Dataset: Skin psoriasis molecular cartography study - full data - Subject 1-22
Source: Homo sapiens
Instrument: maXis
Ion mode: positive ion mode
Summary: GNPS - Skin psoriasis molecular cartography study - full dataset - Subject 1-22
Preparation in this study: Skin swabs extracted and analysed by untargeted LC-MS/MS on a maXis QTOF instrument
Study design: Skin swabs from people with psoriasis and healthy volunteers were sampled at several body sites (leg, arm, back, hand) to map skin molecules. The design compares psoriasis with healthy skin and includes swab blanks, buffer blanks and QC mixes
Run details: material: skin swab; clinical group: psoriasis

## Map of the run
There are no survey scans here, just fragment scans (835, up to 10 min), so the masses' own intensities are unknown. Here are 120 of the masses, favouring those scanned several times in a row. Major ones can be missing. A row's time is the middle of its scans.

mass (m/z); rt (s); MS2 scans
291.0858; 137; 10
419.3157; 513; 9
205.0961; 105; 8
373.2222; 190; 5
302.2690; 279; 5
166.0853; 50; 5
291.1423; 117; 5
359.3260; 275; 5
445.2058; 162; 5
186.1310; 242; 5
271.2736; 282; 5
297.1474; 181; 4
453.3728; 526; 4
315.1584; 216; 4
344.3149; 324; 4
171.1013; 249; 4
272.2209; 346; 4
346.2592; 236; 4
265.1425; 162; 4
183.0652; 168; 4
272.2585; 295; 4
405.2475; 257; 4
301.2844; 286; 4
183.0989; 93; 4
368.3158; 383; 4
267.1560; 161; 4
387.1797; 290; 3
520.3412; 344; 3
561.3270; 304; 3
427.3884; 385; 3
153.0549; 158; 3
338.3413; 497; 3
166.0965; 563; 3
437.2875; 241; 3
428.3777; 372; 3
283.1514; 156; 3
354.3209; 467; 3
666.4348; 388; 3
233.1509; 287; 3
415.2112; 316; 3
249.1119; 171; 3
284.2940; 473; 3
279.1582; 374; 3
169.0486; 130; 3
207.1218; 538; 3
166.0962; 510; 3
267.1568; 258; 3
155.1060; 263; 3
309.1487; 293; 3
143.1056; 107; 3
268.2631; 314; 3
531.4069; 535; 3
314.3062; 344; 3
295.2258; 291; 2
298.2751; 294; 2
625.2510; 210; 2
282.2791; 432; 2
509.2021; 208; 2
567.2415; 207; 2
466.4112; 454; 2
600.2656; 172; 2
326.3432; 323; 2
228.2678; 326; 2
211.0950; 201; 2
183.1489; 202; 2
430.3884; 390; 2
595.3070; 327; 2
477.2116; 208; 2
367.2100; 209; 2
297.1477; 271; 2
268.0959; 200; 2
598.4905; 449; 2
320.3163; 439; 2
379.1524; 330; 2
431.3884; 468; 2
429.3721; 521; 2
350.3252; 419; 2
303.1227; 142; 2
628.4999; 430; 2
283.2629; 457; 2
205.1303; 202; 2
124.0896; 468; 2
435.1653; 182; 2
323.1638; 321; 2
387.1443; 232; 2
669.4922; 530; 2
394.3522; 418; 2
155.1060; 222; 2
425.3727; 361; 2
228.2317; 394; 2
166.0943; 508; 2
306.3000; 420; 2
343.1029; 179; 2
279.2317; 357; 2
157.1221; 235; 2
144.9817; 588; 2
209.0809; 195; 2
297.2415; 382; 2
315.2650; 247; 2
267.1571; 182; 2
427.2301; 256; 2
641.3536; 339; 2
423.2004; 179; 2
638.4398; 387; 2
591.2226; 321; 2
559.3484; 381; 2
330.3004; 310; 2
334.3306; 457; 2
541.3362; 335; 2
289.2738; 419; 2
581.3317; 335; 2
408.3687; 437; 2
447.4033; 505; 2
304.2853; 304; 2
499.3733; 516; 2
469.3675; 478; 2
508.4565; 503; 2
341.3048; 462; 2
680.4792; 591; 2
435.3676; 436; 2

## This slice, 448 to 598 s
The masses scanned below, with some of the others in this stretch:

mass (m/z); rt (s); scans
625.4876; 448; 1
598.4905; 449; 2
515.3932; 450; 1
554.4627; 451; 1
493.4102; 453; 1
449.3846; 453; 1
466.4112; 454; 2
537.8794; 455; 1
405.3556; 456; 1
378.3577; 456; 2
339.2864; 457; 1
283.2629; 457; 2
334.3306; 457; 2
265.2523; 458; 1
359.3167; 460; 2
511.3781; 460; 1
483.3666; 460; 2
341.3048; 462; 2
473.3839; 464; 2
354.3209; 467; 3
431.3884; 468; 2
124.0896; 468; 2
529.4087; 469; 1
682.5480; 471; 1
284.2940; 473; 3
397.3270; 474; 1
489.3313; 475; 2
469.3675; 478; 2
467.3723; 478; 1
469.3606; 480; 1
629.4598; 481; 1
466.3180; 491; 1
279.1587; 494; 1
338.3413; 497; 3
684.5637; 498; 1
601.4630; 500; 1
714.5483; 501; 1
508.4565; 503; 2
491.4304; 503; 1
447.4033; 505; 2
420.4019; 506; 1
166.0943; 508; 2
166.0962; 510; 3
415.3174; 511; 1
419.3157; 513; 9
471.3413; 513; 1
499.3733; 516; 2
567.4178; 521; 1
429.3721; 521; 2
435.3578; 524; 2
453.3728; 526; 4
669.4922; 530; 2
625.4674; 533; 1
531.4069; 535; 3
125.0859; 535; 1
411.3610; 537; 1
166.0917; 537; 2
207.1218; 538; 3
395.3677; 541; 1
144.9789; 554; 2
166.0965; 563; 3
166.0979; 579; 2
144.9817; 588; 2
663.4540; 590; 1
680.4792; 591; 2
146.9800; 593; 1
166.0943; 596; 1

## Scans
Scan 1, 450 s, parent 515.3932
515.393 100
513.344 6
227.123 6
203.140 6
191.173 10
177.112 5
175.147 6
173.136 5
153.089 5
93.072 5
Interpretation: Ion formula probably C27H56NaO7+. Another ion of the same compound would help confirm this.

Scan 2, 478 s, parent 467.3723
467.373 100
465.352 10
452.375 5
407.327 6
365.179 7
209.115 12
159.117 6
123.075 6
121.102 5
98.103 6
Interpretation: Ion formula probably C28H51O5+.

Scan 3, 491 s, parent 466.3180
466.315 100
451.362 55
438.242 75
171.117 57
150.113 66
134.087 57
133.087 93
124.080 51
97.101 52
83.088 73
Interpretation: Low-mass fragments fit 171.117 C13H15+, 97.101 C7H13+.

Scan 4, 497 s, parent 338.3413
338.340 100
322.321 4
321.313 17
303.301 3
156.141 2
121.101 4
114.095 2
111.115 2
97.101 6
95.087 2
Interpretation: Likely formula C22H43NO ([M+H]+, ion C22H44NO+). Estimated probability 0.91. Class: Fatty Acyls.
Peak formulas, by exact mass: 97.101 C7H13+; 121.101 C9H13+; 321.313 C22H41O+ loss of NH3; 338.340 precursor

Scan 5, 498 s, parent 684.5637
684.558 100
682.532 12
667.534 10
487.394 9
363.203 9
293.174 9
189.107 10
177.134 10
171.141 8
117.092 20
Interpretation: Ion formula probably C36H78NO10+. This scan alone may not settle the call.

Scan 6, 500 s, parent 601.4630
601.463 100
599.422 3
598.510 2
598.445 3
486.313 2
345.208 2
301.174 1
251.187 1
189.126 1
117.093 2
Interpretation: Ion formula probably C32H66NaO8+. Another ion of the same compound would help confirm this.

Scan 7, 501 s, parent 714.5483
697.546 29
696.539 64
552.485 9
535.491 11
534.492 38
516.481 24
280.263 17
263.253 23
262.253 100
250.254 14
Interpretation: A weak lead: HexCer 34:2;O3, C40H75NO9, [M+H]+. Estimated probability 0.58.
Peak formulas, by exact mass: 250.254 C17H32N+; 262.253 C18H32N+; 280.263 C18H34NO+; 516.481 C34H62NO2+; 534.492 C34H64NO3+; 696.539 C40H74NO8+ loss of H2O; 697.546 C40H75NO8+•

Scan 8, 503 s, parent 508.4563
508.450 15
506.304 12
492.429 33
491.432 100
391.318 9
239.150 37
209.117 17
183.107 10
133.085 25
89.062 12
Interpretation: Ion formula probably C28H62NO6+. Estimated probability 0.58.
Peak formulas, by exact mass: 239.150 C10H23O6+; 491.432 C28H59O6+ loss of NH3
Chance of each structure for C28H58O6 [M+NH4]+: 2-[2-[2-[2-(2-octadecoxyethoxy)ethoxy]ethoxy]ethoxy]ethanol, CCCCCCCCCCCCCCCCCCOCCOCCOCCOCCOCCO: 0.20; something else: 0.80

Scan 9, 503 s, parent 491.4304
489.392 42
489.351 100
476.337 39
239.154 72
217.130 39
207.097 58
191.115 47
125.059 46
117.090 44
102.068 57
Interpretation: Ion formula C28H59O6+; adduct and structure open. This scan alone may not settle the call. Much of the strong signal is not assigned to this ion.

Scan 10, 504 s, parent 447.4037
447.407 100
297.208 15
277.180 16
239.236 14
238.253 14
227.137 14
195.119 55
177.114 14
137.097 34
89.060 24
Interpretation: Ion formula probably C26H55O5+.

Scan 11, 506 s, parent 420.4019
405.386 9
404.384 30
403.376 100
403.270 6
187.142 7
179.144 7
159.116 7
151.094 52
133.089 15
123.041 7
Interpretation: Ion formula probably C24H54NO4+. This scan alone may not settle the call. Estimated probability 0.80.
Peak formulas, by exact mass: 403.376 C24H51O4+ loss of NH3
Chance of each structure for C24H50O4 [M+NH4]+: 2-[2-(2-octadecoxyethoxy)ethoxy]ethanol, CCCCCCCCCCCCCCCCCCOCCOCCOCCO: 0.27; something else: 0.73

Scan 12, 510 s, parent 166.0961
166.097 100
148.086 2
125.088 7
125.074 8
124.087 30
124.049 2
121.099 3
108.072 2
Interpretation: Losses from the precursor: C2H2O to 124.087. Candidate ion formulas, none certain: C8H12N3O+ 0.42.

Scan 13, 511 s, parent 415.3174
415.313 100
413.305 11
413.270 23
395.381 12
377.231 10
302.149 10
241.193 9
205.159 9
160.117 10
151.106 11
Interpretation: Low-mass fragments fit 151.106 C5H15N2O3+.

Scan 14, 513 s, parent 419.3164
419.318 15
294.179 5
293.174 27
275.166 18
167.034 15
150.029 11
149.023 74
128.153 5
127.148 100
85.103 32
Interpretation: Tentatively Diisononyl phthalate, CC(C)CCCCCCOC(=O)c1ccccc1C(=O)OCCCCCCC(C)C or a related isomer (C26H42O4, [M+H]+). Estimated probability 0.63. Class: Benzene and substituted derivatives.
Peak formulas, by exact mass: 127.148 C9H19+; 149.023 C8H5O3+; 167.034 C8H7O4+; 275.166 C17H23O3+; 293.174 C17H25O4+; 419.318 precursor
Chance of each structure for C26H42O4 [M+H]+: Diisononyl phthalate, CC(C)CCCCCCOC(=O)c1ccccc1C(=O)OCCCCCCC(C)C: 0.43; Bis(3,5,5-trimethylhexyl) phthalate, CC(CCOC(=O)c1ccccc1C(=O)OCCC(C)CC(C)(C)C)CC(C)(C)C: 0.06; Di(2,6-dimethyl-4-heptyl) phthalate, CC(C)CC(CC(C)C)OC(=O)c1ccccc1C(=O)OC(CC(C)C)CC(C)C: 0.03; bis(4,6-dimethylheptyl) benzene-1,2-dicarboxylate, CC(C)CC(C)CCCOC(=O)c1ccccc1C(=O)OCCCC(C)CC(C)C: 0.03; something else: 0.45

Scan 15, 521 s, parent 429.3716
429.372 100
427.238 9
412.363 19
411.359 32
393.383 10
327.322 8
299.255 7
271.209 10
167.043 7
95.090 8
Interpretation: Ion formula C29H49O2+; adduct and structure open.

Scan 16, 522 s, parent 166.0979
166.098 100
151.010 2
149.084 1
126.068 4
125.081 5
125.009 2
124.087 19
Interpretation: Ion formula probably C8H12N3O+. This scan alone may not settle the call. Estimated probability 0.67.
Peak formulas, by exact mass: 124.087 C6H10N3+ loss of C2H2O; 166.098 precursor
Chance of each structure for C8H11N3O [M+H]+: N-(2,5-dimethylpyrimidin-4-yl)acetamide, CC(=O)Nc1nc(C)ncc1C (in silico): 0.05; N-(2,6-dimethylpyrimidin-4-yl)acetamide, CC(=O)Nc1cc(C)nc(C)n1 (in silico): 0.04; N-(4,6-dimethylpyrimidin-2-yl)acetamide, CC(=O)Nc1nc(C)cc(C)n1: 0.04; something else: 0.87

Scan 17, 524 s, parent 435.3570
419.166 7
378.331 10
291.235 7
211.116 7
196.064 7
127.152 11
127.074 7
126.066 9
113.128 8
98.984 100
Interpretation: Tentatively Tris(2-ethylhexyl)phosphate, CCCCC(CC)COP(=O)(OCC(CC)CCCC)OCC(CC)CCCC (C24H51O4P, [M+H]+). Estimated probability 0.57. Class: Organic phosphoric acids and derivatives. This scan alone may not settle the call.
Peak formulas, by exact mass: 98.984 H4O4P+
Chance of each structure for C24H51O4P [M+H]+: Tris(2-ethylhexyl)phosphate, CCCCC(CC)COP(=O)(OCC(CC)CCCC)OCC(CC)CCCC: 0.57; trioctyl phosphate, CCCCCCCCOP(=O)(OCCCCCCCC)OCCCCCCCC: 0.04; something else: 0.39

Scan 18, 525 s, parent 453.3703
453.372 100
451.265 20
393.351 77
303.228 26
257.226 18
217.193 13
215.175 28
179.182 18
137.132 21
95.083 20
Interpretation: Ion formula probably C31H49O2+.

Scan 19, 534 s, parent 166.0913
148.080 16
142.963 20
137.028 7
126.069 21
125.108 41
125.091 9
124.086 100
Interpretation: Losses from the precursor: H2O to 148.080.

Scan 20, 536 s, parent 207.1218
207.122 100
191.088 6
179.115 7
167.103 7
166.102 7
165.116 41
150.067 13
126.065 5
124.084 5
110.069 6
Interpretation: Ion formula probably C8H16N4NaO+. Another ion of the same compound would help confirm this.

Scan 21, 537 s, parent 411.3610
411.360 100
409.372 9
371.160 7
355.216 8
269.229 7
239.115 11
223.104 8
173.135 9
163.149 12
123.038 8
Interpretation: Ion formula probably C29H47O+.

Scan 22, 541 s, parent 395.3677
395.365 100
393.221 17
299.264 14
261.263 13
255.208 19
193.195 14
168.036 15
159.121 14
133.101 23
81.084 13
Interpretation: Ion formula probably C29H47+. Much of the strong signal is not assigned to this ion.

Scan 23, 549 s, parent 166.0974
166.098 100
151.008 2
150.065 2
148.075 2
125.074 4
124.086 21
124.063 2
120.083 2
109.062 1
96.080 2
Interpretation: Likely formula C8H11N3O ([M+H]+, ion C8H12N3O+). Estimated probability 0.83.
Peak formulas, by exact mass: 96.080 C6H10N+ loss of C2H2N2O; 124.086 C6H10N3+ loss of C2H2O; 150.065 C7H8N3O+ loss of CH4; 166.098 precursor

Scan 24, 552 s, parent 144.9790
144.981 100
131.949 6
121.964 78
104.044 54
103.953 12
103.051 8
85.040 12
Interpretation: Reads as inorganic or metal-containing ion. Estimated probability 0.80.

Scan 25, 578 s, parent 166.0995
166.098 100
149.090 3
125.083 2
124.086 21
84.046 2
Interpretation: Likely formula C8H11N3O ([M+H]+, ion C8H12N3O+). Estimated probability 0.82.
Peak formulas, by exact mass: 124.086 C6H10N3+ loss of C2H2O; 166.098 precursor
Chance of each structure for C8H11N3O [M+H]+: N-(2,4-diaminophenyl)acetamide, CC(=O)Nc1ccc(N)cc1N: 0.06; CC(=O)Nc1ccc(C)c(N)n1 (in silico): 0.05; CC(=O)Nc1nc(N)ccc1C (in silico): 0.04; CC(=O)Nc1cc(C)cc(N)n1 (in silico): 0.04; something else: 0.81

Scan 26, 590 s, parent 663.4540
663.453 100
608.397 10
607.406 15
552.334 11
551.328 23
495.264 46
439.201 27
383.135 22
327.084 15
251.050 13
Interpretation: Tentatively Tris(2,4-di-tert-butylphenyl)phosphate, CC(C)(C)c1ccc(OP(=O)(Oc2ccc(C(C)(C)C)cc2C(C)(C)C)Oc2ccc(C(C)(C)C)cc2C(C)(C)C)c(C(C)(C)C)c1 or a related isomer (C42H63O4P, [M+H]+). Estimated probability 0.70.
Peak formulas, by exact mass: 439.201 C26H32O4P+; 495.264 C30H40O4P+; 551.328 C34H48O4P+; 552.334 C34H49O4P+•; 608.397 C38H57O4P+•; 663.453 precursor
Chance of each structure for C42H63O4P [M+H]+: Tris(2,4-di-tert-butylphenyl)phosphate, CC(C)(C)c1ccc(OP(=O)(Oc2ccc(C(C)(C)C)cc2C(C)(C)C)Oc2ccc(C(C)(C)C)cc2C(C)(C)C)c(C(C)(C)C)c1: 0.45; tris[2-(2,4,4-trimethylpentan-2-yl)phenyl] phosphate, CC(C)(C)CC(C)(C)c1ccccc1OP(=O)(Oc1ccccc1C(C)(C)CC(C)(C)C)Oc1ccccc1C(C)(C)CC(C)(C)C: 0.06; tris(2,3-ditert-butylphenyl) phosphate, CC(C)(C)c1cccc(OP(=O)(Oc2cccc(C(C)(C)C)c2C(C)(C)C)Oc2cccc(C(C)(C)C)c2C(C)(C)C)c1C(C)(C)C: 0.04; tris(3,4-ditert-butylphenyl) phosphate, CC(C)(C)c1ccc(OP(=O)(Oc2ccc(C(C)(C)C)c(C(C)(C)C)c2)Oc2ccc(C(C)(C)C)c(C(C)(C)C)c2)cc1C(C)(C)C: 0.04; something else: 0.41

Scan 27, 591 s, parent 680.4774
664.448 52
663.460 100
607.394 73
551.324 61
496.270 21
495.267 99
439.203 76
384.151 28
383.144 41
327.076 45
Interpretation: Elutes with scan 26, and together they fit one molecule, C42H63O4P, as [M+H]+ there and [M+NH4]+ here. The ion is then C42H67NO4P+.
Peak formulas, by exact mass: 327.076 C18H16O4P+; 384.151 C22H25O4P+•; 439.203 C26H32O4P+; 495.267 C30H40O4P+; 551.324 C34H48O4P+; 607.394 C38H56O4P+ loss of C4H11N; 664.448 C41H63NO4P+ loss of CH4

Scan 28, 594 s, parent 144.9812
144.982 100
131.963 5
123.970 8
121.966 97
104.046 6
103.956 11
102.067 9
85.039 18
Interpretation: Ion formula probably C2H7ClO3P+. This scan alone may not settle the call. Much of the strong signal is not assigned to this ion.

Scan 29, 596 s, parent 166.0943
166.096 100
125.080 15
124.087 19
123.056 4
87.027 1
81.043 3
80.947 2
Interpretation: Ion formula probably C6H13N3NaO+. This scan alone may not settle the call. Estimated probability 0.61.
Peak formulas, by exact mass: 124.087 C6H10N3+; 166.096 precursor

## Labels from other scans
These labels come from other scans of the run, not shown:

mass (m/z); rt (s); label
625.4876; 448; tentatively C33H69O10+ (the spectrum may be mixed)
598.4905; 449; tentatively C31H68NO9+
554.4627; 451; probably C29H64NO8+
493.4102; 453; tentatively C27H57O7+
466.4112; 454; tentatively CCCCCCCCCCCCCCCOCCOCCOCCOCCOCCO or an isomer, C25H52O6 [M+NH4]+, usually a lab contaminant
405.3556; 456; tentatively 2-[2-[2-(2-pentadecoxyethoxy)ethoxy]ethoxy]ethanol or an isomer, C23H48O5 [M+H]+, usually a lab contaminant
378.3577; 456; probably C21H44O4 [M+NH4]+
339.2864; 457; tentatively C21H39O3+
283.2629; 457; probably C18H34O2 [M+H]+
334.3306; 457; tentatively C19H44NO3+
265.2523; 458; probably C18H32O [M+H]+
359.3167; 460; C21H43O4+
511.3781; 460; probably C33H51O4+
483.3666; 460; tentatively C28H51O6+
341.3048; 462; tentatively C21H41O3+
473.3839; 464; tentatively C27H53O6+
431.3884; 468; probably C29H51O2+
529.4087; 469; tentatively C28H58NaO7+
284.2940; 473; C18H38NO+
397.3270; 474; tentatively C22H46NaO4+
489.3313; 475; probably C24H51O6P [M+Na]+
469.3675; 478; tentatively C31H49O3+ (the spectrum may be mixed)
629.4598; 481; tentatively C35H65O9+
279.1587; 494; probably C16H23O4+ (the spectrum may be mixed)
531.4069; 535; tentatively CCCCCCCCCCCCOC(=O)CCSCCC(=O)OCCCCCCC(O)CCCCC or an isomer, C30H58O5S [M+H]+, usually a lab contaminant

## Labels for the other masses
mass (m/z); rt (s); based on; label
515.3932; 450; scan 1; tentatively C27H56NaO7+
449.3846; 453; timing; probably [M+H]+ of the molecule that gives 466.4112 (tentatively CCCCCCCCCCCCCCCOCCOCCOCCOCCOCCO or an isomer), usually a lab contaminant
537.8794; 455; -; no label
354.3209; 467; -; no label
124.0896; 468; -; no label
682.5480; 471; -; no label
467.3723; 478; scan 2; tentatively C28H51O5+
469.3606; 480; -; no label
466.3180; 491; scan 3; no label
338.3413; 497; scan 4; probably C22H43NO [M+H]+
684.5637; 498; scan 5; tentatively C36H78NO10+
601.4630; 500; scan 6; tentatively C32H66NaO8+
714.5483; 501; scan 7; tentatively HexCer 34:2;O3, C40H75NO9 [M+H]+
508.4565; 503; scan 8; tentatively C28H62NO6+
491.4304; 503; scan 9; probably C28H59O6+ (the spectrum may be mixed)
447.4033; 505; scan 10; tentatively C26H55O5+
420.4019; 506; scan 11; tentatively C24H54NO4+
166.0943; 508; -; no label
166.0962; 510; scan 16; tentatively C8H12N3O+
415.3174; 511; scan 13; no label
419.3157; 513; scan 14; tentatively Diisononyl phthalate or an isomer, C26H42O4 [M+H]+, usually a lab contaminant
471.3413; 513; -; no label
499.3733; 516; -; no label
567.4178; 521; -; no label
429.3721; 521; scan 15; probably C29H49O2+
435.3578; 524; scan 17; tentatively Tris(2-ethylhexyl)phosphate, C24H51O4P [M+H]+, usually a lab contaminant
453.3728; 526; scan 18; tentatively C31H49O2+
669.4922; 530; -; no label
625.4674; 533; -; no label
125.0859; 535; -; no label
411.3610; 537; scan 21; tentatively C29H47O+
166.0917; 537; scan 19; no label
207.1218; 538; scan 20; tentatively C8H16N4NaO+
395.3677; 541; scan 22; tentatively C29H47+ (the spectrum may be mixed)
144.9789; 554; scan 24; probably an inorganic or metal-containing ion
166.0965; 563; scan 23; probably C8H11N3O [M+H]+
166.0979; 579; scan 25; probably C8H11N3O [M+H]+
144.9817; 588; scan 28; tentatively C2H7ClO3P+ (the spectrum may be mixed)
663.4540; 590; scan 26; tentatively Tris(2,4-di-tert-butylphenyl)phosphate or an isomer, C42H63O4P [M+H]+, usually a lab contaminant
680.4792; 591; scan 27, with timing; probably [M+NH4]+ of the molecule that gives 663.4540 (tentatively Tris(2,4-di-tert-butylphenyl)phosphate or an isomer), usually a lab contaminant
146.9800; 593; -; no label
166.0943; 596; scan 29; tentatively C6H13N3NaO+

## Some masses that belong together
- At 454 s, 2 masses probably come from one molecule, tentatively CCCCCCCCCCCCCCCOCCOCCOCCOCCOCCO or an isomer (C25H52O6), usually a lab contaminant: 466.4112 [M+NH4]+ and 449.3846 [M+H]+.
- At 590 s, 2 masses probably come from one molecule, tentatively Tris(2,4-di-tert-butylphenyl)phosphate or an isomer (C42H63O4P), usually a lab contaminant: 663.4540 [M+H]+ and 680.4792 [M+NH4]+.